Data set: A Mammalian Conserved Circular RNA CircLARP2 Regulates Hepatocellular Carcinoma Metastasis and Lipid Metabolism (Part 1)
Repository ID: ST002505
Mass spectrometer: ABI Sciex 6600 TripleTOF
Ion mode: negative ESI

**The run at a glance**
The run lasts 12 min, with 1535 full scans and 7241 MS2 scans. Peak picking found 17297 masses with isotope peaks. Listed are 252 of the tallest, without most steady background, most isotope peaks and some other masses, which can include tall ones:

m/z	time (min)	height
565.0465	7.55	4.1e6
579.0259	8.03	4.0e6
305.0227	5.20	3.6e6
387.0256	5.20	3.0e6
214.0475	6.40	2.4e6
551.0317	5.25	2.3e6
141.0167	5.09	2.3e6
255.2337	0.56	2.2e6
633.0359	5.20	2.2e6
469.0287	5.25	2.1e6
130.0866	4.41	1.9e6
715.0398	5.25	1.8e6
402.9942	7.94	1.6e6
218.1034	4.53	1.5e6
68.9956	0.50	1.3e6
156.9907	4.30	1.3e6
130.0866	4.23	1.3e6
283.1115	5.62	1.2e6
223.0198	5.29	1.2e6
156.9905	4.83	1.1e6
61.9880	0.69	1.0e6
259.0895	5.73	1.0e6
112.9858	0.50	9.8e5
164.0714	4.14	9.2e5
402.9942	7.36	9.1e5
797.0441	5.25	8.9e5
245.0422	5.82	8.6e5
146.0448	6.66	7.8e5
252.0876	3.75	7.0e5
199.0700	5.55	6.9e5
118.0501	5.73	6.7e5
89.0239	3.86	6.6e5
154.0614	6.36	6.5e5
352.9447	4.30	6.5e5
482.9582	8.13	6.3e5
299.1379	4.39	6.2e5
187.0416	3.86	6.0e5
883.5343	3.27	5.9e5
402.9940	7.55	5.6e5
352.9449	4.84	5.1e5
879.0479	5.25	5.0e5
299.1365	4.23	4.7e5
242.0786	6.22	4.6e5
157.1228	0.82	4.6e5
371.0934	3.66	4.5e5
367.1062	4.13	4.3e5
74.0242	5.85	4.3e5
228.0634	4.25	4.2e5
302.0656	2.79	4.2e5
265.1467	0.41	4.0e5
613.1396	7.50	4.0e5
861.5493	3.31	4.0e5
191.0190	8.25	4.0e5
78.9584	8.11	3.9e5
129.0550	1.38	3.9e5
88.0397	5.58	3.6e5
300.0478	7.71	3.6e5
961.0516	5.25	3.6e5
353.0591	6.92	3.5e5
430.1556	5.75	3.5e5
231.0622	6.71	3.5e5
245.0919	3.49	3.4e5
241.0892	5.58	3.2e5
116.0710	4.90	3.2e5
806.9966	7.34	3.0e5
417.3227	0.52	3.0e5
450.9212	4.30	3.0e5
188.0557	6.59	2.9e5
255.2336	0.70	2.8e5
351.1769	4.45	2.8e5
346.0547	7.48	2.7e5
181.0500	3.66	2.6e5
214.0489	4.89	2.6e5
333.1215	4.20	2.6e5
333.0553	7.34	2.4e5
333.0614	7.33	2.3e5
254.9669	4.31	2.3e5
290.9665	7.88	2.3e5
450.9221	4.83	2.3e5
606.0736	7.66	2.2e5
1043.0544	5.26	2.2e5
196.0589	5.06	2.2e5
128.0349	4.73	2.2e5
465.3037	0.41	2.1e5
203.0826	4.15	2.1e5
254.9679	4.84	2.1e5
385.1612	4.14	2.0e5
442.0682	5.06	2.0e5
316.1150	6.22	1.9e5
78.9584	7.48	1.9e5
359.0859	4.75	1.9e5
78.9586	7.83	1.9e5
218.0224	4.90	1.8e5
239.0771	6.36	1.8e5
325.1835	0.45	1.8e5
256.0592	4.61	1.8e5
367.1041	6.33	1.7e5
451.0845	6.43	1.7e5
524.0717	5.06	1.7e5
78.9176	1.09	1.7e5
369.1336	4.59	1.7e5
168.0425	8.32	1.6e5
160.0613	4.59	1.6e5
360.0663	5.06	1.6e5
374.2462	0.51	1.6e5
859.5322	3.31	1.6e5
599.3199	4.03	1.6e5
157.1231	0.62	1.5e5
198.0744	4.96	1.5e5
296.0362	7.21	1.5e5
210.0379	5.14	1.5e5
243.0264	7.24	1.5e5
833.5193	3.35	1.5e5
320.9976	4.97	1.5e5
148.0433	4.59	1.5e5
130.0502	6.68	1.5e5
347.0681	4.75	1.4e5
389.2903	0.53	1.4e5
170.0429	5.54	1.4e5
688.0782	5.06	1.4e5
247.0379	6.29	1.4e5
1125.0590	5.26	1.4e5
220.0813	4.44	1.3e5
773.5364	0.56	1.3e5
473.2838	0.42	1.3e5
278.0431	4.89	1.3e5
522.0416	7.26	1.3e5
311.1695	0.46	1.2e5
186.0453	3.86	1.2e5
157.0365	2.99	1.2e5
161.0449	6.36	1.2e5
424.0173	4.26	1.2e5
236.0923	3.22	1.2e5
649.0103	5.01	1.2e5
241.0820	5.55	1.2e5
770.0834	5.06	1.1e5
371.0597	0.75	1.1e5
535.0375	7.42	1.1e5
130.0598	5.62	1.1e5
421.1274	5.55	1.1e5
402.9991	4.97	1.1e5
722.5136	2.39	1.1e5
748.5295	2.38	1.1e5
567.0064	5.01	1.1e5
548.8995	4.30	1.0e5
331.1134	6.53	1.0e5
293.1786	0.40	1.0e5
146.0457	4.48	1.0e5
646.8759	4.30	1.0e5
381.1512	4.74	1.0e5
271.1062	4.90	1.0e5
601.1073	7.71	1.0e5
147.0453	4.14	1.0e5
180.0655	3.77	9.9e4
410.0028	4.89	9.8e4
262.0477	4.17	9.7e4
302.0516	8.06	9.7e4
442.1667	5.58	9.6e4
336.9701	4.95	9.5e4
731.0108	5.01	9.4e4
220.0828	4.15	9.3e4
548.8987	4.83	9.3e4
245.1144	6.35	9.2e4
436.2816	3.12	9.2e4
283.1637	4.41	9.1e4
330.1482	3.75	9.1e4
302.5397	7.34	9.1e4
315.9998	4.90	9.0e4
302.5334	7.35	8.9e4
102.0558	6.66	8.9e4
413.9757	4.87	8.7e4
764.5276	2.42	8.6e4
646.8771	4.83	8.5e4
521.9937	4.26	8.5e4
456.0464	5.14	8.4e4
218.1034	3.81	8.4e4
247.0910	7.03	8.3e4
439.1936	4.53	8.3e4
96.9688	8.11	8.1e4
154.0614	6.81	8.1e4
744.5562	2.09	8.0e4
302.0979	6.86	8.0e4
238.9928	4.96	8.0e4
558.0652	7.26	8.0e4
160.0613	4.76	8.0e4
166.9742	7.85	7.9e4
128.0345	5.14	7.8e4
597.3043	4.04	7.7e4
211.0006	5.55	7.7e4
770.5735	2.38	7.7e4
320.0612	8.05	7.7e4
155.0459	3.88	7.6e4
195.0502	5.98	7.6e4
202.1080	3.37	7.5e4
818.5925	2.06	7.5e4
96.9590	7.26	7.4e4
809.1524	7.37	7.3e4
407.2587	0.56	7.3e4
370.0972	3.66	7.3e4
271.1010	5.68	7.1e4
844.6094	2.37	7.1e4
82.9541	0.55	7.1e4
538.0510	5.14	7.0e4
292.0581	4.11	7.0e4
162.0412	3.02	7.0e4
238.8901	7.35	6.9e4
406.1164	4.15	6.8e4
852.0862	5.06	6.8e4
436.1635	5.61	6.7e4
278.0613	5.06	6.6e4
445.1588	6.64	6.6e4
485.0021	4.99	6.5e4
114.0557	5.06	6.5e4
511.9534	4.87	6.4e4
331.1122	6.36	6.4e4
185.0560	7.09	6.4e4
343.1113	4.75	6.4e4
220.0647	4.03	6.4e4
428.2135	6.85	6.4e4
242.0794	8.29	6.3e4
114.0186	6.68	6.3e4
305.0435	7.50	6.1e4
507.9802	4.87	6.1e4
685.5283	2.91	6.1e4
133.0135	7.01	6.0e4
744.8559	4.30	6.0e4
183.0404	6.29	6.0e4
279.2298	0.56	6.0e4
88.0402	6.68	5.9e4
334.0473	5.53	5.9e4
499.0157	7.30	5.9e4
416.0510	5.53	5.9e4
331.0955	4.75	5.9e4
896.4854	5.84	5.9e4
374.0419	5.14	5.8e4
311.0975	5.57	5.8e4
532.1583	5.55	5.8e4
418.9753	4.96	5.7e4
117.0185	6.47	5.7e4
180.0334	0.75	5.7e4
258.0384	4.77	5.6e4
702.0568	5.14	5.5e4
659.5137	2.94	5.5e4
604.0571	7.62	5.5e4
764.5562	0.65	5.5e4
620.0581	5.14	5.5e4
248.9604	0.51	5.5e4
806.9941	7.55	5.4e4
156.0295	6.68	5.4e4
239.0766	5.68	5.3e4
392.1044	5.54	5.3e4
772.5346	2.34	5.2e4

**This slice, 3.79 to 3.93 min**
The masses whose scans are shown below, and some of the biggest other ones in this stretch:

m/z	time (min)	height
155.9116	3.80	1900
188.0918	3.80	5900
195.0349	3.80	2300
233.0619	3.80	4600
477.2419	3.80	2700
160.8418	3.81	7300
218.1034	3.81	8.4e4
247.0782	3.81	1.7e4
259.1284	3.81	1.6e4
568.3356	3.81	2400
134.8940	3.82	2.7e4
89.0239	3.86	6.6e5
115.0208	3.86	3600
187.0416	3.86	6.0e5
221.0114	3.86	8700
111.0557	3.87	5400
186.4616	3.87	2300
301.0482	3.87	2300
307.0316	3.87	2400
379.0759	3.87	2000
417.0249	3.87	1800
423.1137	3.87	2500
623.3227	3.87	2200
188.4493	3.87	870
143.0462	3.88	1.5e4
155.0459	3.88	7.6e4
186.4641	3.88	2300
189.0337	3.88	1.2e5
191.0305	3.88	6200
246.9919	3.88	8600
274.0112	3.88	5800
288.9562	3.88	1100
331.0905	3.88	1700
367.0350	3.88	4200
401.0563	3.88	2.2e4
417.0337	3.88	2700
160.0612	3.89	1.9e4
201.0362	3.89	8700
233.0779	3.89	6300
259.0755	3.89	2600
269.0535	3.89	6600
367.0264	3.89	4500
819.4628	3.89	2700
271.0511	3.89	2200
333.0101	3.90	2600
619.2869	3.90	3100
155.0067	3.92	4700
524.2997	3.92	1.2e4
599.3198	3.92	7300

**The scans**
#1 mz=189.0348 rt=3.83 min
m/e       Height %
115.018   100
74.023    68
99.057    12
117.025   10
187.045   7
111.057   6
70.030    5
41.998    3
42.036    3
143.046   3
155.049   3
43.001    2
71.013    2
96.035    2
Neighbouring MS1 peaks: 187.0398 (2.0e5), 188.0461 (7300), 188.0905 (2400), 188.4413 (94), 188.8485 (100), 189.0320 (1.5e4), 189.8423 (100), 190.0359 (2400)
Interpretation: Small ions: 111.057 C5H7N2O-, 99.057 C4H7N2O-, 70.030 C3H4NO-.

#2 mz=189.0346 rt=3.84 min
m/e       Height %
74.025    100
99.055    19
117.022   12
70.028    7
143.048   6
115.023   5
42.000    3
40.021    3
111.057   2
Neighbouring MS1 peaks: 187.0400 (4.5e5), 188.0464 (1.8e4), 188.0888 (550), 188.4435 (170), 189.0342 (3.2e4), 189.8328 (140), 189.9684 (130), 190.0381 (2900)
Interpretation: Ranked ion formulas (unconfirmed): C6H9N2O3S- 0.28. Small ions: 74.025 C2H4NO2-. Possible markers: 74.025 (glycinate).

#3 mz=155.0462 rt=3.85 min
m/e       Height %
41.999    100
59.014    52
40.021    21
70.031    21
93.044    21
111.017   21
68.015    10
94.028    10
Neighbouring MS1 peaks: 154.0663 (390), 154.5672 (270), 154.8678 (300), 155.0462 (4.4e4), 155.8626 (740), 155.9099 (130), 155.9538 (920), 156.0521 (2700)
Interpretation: Best ion formula, uncertain: C6H7N2O3-. A better scan would help confirm this. Confidence 0.72.
Fragment ions:
41.999 CNO-
59.014 C2H3O2- (loss of C4H4N2O)
68.015 C3H2NO- (loss of C3H5NO2)

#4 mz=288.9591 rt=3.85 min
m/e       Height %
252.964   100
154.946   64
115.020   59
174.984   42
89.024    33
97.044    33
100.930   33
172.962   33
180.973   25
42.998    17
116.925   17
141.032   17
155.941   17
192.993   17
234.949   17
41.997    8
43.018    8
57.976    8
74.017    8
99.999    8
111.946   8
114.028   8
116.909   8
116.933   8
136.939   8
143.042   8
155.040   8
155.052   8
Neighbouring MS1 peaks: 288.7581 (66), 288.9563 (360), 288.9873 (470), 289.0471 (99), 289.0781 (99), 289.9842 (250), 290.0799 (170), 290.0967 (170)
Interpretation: Small ions: 43.018 C2H3O-. The spectrum may be mixed.

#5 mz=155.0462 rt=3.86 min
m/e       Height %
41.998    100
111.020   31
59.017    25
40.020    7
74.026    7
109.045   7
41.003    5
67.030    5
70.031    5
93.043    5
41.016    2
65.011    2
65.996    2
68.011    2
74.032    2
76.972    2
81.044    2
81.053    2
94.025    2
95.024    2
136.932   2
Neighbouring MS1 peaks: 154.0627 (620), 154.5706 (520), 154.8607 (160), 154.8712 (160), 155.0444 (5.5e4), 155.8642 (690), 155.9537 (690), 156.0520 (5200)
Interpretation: Best ion formula, uncertain: C6H7N2O3-. Confidence 0.87.
Fragment ions:
40.020 C2H2N-
41.003 C2HO-
41.998 CNO-
67.030 C3H3N2- (loss of C3H4O3)
74.026 C2H4NO2- (loss of C4H3NO)
111.020 C4H3N2O2- (loss of C2H4O)

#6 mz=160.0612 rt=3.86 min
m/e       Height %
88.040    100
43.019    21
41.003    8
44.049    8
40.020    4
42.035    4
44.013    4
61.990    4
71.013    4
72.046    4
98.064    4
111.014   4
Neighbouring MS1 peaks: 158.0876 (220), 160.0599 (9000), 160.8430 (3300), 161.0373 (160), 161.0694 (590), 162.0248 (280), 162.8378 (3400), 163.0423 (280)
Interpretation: Tentatively 2-(2-hydroxypropanoylamino)propanoic acid, CC(O)C(=O)NC(C)C(=O)O (C6H11NO4, [M-H]-). Confidence 0.55.
Fragment ions:
40.020 C2H2N-
41.003 C2HO-
42.035 C2H4N-
43.019 C2H3O-
44.013 CH2NO-
71.013 C3H3O2- (loss of C3H7NO2)
72.046 C3H6NO- (loss of C3H4O3)
88.040 C3H6NO2- (loss of C3H4O2)
Possible structures for C6H11NO4 [M-H]- (probability):
2-(2-hydroxypropanoylamino)propanoic acid, CC(O)C(=O)NC(C)C(=O)O: 0.55
other: 0.45

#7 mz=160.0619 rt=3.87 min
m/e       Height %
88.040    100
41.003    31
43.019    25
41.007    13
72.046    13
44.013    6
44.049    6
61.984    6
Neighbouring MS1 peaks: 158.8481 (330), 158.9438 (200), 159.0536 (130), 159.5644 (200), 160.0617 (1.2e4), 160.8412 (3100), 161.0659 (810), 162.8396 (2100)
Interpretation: Tentatively 2-(2-hydroxypropanoylamino)propanoic acid, CC(O)C(=O)NC(C)C(=O)O (C6H11NO4, [M-H]-). Confidence 0.56. Class: Carboxylic acids and derivatives.
Fragment ions:
41.003 C2HO-
43.019 C2H3O-
44.013 CH2NO-
72.046 C3H6NO- (loss of C3H4O3)
88.040 C3H6NO2- (loss of C3H4O2)
Possible structures for C6H11NO4 [M-H]- (probability):
2-(2-hydroxypropanoylamino)propanoic acid, CC(O)C(=O)NC(C)C(=O)O: 0.56
other: 0.44

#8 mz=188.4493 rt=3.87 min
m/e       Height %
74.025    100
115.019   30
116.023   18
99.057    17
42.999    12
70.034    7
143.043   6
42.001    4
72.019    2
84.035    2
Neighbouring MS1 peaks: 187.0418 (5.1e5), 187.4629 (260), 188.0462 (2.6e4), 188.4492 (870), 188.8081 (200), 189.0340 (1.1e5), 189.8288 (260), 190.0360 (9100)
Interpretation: No confident match or formula. The spectrum may be mixed.

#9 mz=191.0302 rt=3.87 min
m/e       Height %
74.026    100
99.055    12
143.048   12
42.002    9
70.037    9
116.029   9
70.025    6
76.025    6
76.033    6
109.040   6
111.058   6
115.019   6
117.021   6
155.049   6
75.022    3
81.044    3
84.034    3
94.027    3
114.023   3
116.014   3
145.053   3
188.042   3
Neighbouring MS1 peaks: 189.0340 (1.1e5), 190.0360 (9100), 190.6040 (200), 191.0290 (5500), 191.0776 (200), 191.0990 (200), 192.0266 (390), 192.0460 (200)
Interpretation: Ranked ion formulas (unconfirmed): C5H7N2O6- 0.23. Small ions: 74.026 C2H4NO2-. Possible markers: 74.026 (glycinate).

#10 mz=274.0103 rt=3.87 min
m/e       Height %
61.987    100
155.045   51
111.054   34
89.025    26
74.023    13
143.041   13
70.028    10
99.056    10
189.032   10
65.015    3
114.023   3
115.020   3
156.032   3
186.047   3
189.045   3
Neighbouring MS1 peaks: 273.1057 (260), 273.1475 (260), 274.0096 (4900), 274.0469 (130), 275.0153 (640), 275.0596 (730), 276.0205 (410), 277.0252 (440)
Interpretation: Small ions: 74.023 C2H4NO2-.

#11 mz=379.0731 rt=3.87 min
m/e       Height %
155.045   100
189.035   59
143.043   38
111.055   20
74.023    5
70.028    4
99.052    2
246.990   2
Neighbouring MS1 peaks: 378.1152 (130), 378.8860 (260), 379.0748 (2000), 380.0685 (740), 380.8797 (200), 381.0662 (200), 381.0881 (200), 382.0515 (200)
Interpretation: Composition C12H19N4O6S2-; not identified further. Confidence 0.95.
Fragment ions:
111.055 C5H7N2O-
155.045 C6H7N2O3-

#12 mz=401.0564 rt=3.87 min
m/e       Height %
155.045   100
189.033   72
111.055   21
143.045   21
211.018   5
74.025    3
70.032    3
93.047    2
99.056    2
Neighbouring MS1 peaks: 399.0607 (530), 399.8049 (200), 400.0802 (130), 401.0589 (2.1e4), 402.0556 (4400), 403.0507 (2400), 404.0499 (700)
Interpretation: Composition C12H18N4NaO6S2-; not identified further. Another ion of the same compound would help confirm this. Confidence 0.94.
Fragment ions:
111.055 C5H7N2O-
155.045 C6H7N2O3-
189.033 C6H9N2O3S-

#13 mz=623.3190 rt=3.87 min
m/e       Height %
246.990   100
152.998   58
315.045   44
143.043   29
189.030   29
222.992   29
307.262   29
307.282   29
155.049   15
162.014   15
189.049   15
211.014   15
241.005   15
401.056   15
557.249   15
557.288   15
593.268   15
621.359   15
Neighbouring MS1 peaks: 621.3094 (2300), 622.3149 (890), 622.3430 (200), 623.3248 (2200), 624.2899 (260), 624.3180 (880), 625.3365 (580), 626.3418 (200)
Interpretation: Best ion formula, uncertain: C29H52O12P-. A better scan would help confirm this.

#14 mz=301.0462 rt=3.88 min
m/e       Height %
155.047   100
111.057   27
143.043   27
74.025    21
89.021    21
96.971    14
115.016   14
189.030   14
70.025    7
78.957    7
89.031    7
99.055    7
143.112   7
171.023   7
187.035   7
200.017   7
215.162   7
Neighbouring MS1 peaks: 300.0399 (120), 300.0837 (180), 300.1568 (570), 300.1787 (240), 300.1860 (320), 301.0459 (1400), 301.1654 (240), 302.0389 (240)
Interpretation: Small ions: 111.057 C5H7N2O-, 74.025 C2H4NO2-. Possible markers: 74.025 (glycinate).

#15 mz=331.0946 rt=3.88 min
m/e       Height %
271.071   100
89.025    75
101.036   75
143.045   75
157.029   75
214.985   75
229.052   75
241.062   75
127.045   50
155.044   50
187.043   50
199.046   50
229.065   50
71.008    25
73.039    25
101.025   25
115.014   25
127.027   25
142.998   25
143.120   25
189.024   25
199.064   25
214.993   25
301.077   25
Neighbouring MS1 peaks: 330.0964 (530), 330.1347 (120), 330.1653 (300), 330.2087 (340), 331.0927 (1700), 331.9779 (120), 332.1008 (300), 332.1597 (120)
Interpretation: Small ions: 143.045 C5H7N2O3-, 142.998 C5H3O5-.

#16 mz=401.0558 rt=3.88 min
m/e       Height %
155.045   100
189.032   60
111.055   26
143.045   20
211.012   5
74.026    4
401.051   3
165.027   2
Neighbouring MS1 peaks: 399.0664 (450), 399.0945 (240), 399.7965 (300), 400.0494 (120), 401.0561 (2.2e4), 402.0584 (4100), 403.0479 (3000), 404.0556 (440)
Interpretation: Best ion formula, uncertain: C23H14O5P-. Possibly formed in the source. Much of the strong signal is not assigned to this ion.

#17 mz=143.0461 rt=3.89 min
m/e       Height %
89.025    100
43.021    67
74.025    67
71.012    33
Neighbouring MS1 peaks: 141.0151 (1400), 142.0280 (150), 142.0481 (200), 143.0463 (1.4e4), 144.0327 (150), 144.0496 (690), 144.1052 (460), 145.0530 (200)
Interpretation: Comes out with scan 12, whose fragments include this mass, so it may be a piece broken off in the ion source. From this scan alone: Best ion formula, uncertain: C5H7N2O3-. Possibly formed in the source. Confidence 0.53.
Fragment ions:
74.025 C2H4NO2- (loss of C3H3NO)
89.025 C3H5O3- (loss of C2H2N2)

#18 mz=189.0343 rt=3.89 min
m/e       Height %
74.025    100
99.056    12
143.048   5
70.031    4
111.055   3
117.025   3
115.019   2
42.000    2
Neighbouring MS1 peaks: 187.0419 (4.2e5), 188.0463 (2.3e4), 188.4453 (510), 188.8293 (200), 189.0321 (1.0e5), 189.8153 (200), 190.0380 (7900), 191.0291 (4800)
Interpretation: Ranked ion formulas (unconfirmed): C6H9N2O3S- 0.84. If right, neutral C6H10N2O3S, [M-H]-. Under C6H9N2O3S-: assigned product ions: 99.056 C4H7N2O-, 74.025 C2H4NO2-.

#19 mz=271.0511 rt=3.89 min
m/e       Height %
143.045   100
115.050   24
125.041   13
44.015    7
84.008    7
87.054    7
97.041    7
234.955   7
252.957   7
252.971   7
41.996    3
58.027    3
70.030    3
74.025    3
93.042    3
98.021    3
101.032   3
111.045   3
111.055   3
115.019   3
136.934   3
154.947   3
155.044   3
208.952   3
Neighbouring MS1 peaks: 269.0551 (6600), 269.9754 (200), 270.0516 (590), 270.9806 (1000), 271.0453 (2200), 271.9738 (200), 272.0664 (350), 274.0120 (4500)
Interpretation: Small ions: 143.045 C5H7N2O3-, 115.050 C4H7N2O2-, 97.041 C4H5N2O-, 84.008 C3H2NO2-.

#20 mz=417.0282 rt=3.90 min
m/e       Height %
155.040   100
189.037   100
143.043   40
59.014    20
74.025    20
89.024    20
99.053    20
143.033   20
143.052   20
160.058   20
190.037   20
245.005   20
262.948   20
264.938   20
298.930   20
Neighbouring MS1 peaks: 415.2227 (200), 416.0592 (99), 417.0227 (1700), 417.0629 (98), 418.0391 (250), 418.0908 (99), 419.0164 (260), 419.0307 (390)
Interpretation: Small ions: 89.024 C3H5O3-, 74.025 C2H4NO2-, 59.014 C2H3O2-. Possible markers: 89.024 (lactate), 74.025 (glycinate).

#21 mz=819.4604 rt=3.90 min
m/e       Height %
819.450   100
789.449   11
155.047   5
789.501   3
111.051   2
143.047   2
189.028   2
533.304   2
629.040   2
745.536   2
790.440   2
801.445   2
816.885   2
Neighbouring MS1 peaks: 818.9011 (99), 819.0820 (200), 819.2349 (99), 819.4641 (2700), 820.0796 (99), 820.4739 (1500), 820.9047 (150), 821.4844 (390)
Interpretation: Neutral losses: H2O to 801.445, CH2O to 789.449.

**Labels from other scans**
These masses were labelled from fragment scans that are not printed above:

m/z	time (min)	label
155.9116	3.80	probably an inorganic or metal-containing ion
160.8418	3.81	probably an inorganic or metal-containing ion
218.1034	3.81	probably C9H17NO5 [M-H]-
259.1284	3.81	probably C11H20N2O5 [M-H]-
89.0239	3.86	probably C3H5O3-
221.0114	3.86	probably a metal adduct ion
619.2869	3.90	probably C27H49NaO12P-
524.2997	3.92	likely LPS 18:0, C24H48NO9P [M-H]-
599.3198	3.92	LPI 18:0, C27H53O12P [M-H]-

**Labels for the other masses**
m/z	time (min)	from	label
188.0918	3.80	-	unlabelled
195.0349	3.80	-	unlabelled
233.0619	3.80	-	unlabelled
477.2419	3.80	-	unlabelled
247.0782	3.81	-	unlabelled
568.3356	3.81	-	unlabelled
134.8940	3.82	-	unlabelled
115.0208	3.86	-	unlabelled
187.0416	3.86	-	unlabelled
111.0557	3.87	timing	probably an in-source fragment of the molecule that gives 401.0563 (C12H18N4NaO6S2-)
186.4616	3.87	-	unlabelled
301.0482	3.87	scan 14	unlabelled
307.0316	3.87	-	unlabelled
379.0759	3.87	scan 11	C12H19N4O6S2-
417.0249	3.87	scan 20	unlabelled
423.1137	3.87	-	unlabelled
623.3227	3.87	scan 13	tentatively C29H52O12P-
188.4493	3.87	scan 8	unlabelled
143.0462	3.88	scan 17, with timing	C5H7N2O3-, probably an in-source fragment of the molecule that gives 401.0563 (C12H18N4NaO6S2-)
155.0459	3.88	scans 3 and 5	tentatively C6H7N2O3-
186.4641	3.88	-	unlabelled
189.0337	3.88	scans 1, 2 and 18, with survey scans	probably an isotope peak of 187.0416
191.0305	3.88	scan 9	unlabelled
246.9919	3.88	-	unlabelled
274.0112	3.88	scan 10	unlabelled
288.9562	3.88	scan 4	unlabelled
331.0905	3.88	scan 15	unlabelled
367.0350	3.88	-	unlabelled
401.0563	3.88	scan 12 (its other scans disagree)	probably C12H18N4NaO6S2-
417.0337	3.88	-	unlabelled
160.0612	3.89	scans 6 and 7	tentatively 2-(2-hydroxypropanoylamino)propanoic acid, C6H11NO4 [M-H]-
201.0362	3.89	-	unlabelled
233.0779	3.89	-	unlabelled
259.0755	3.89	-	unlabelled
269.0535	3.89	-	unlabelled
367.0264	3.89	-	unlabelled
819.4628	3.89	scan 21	unlabelled
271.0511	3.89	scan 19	unlabelled
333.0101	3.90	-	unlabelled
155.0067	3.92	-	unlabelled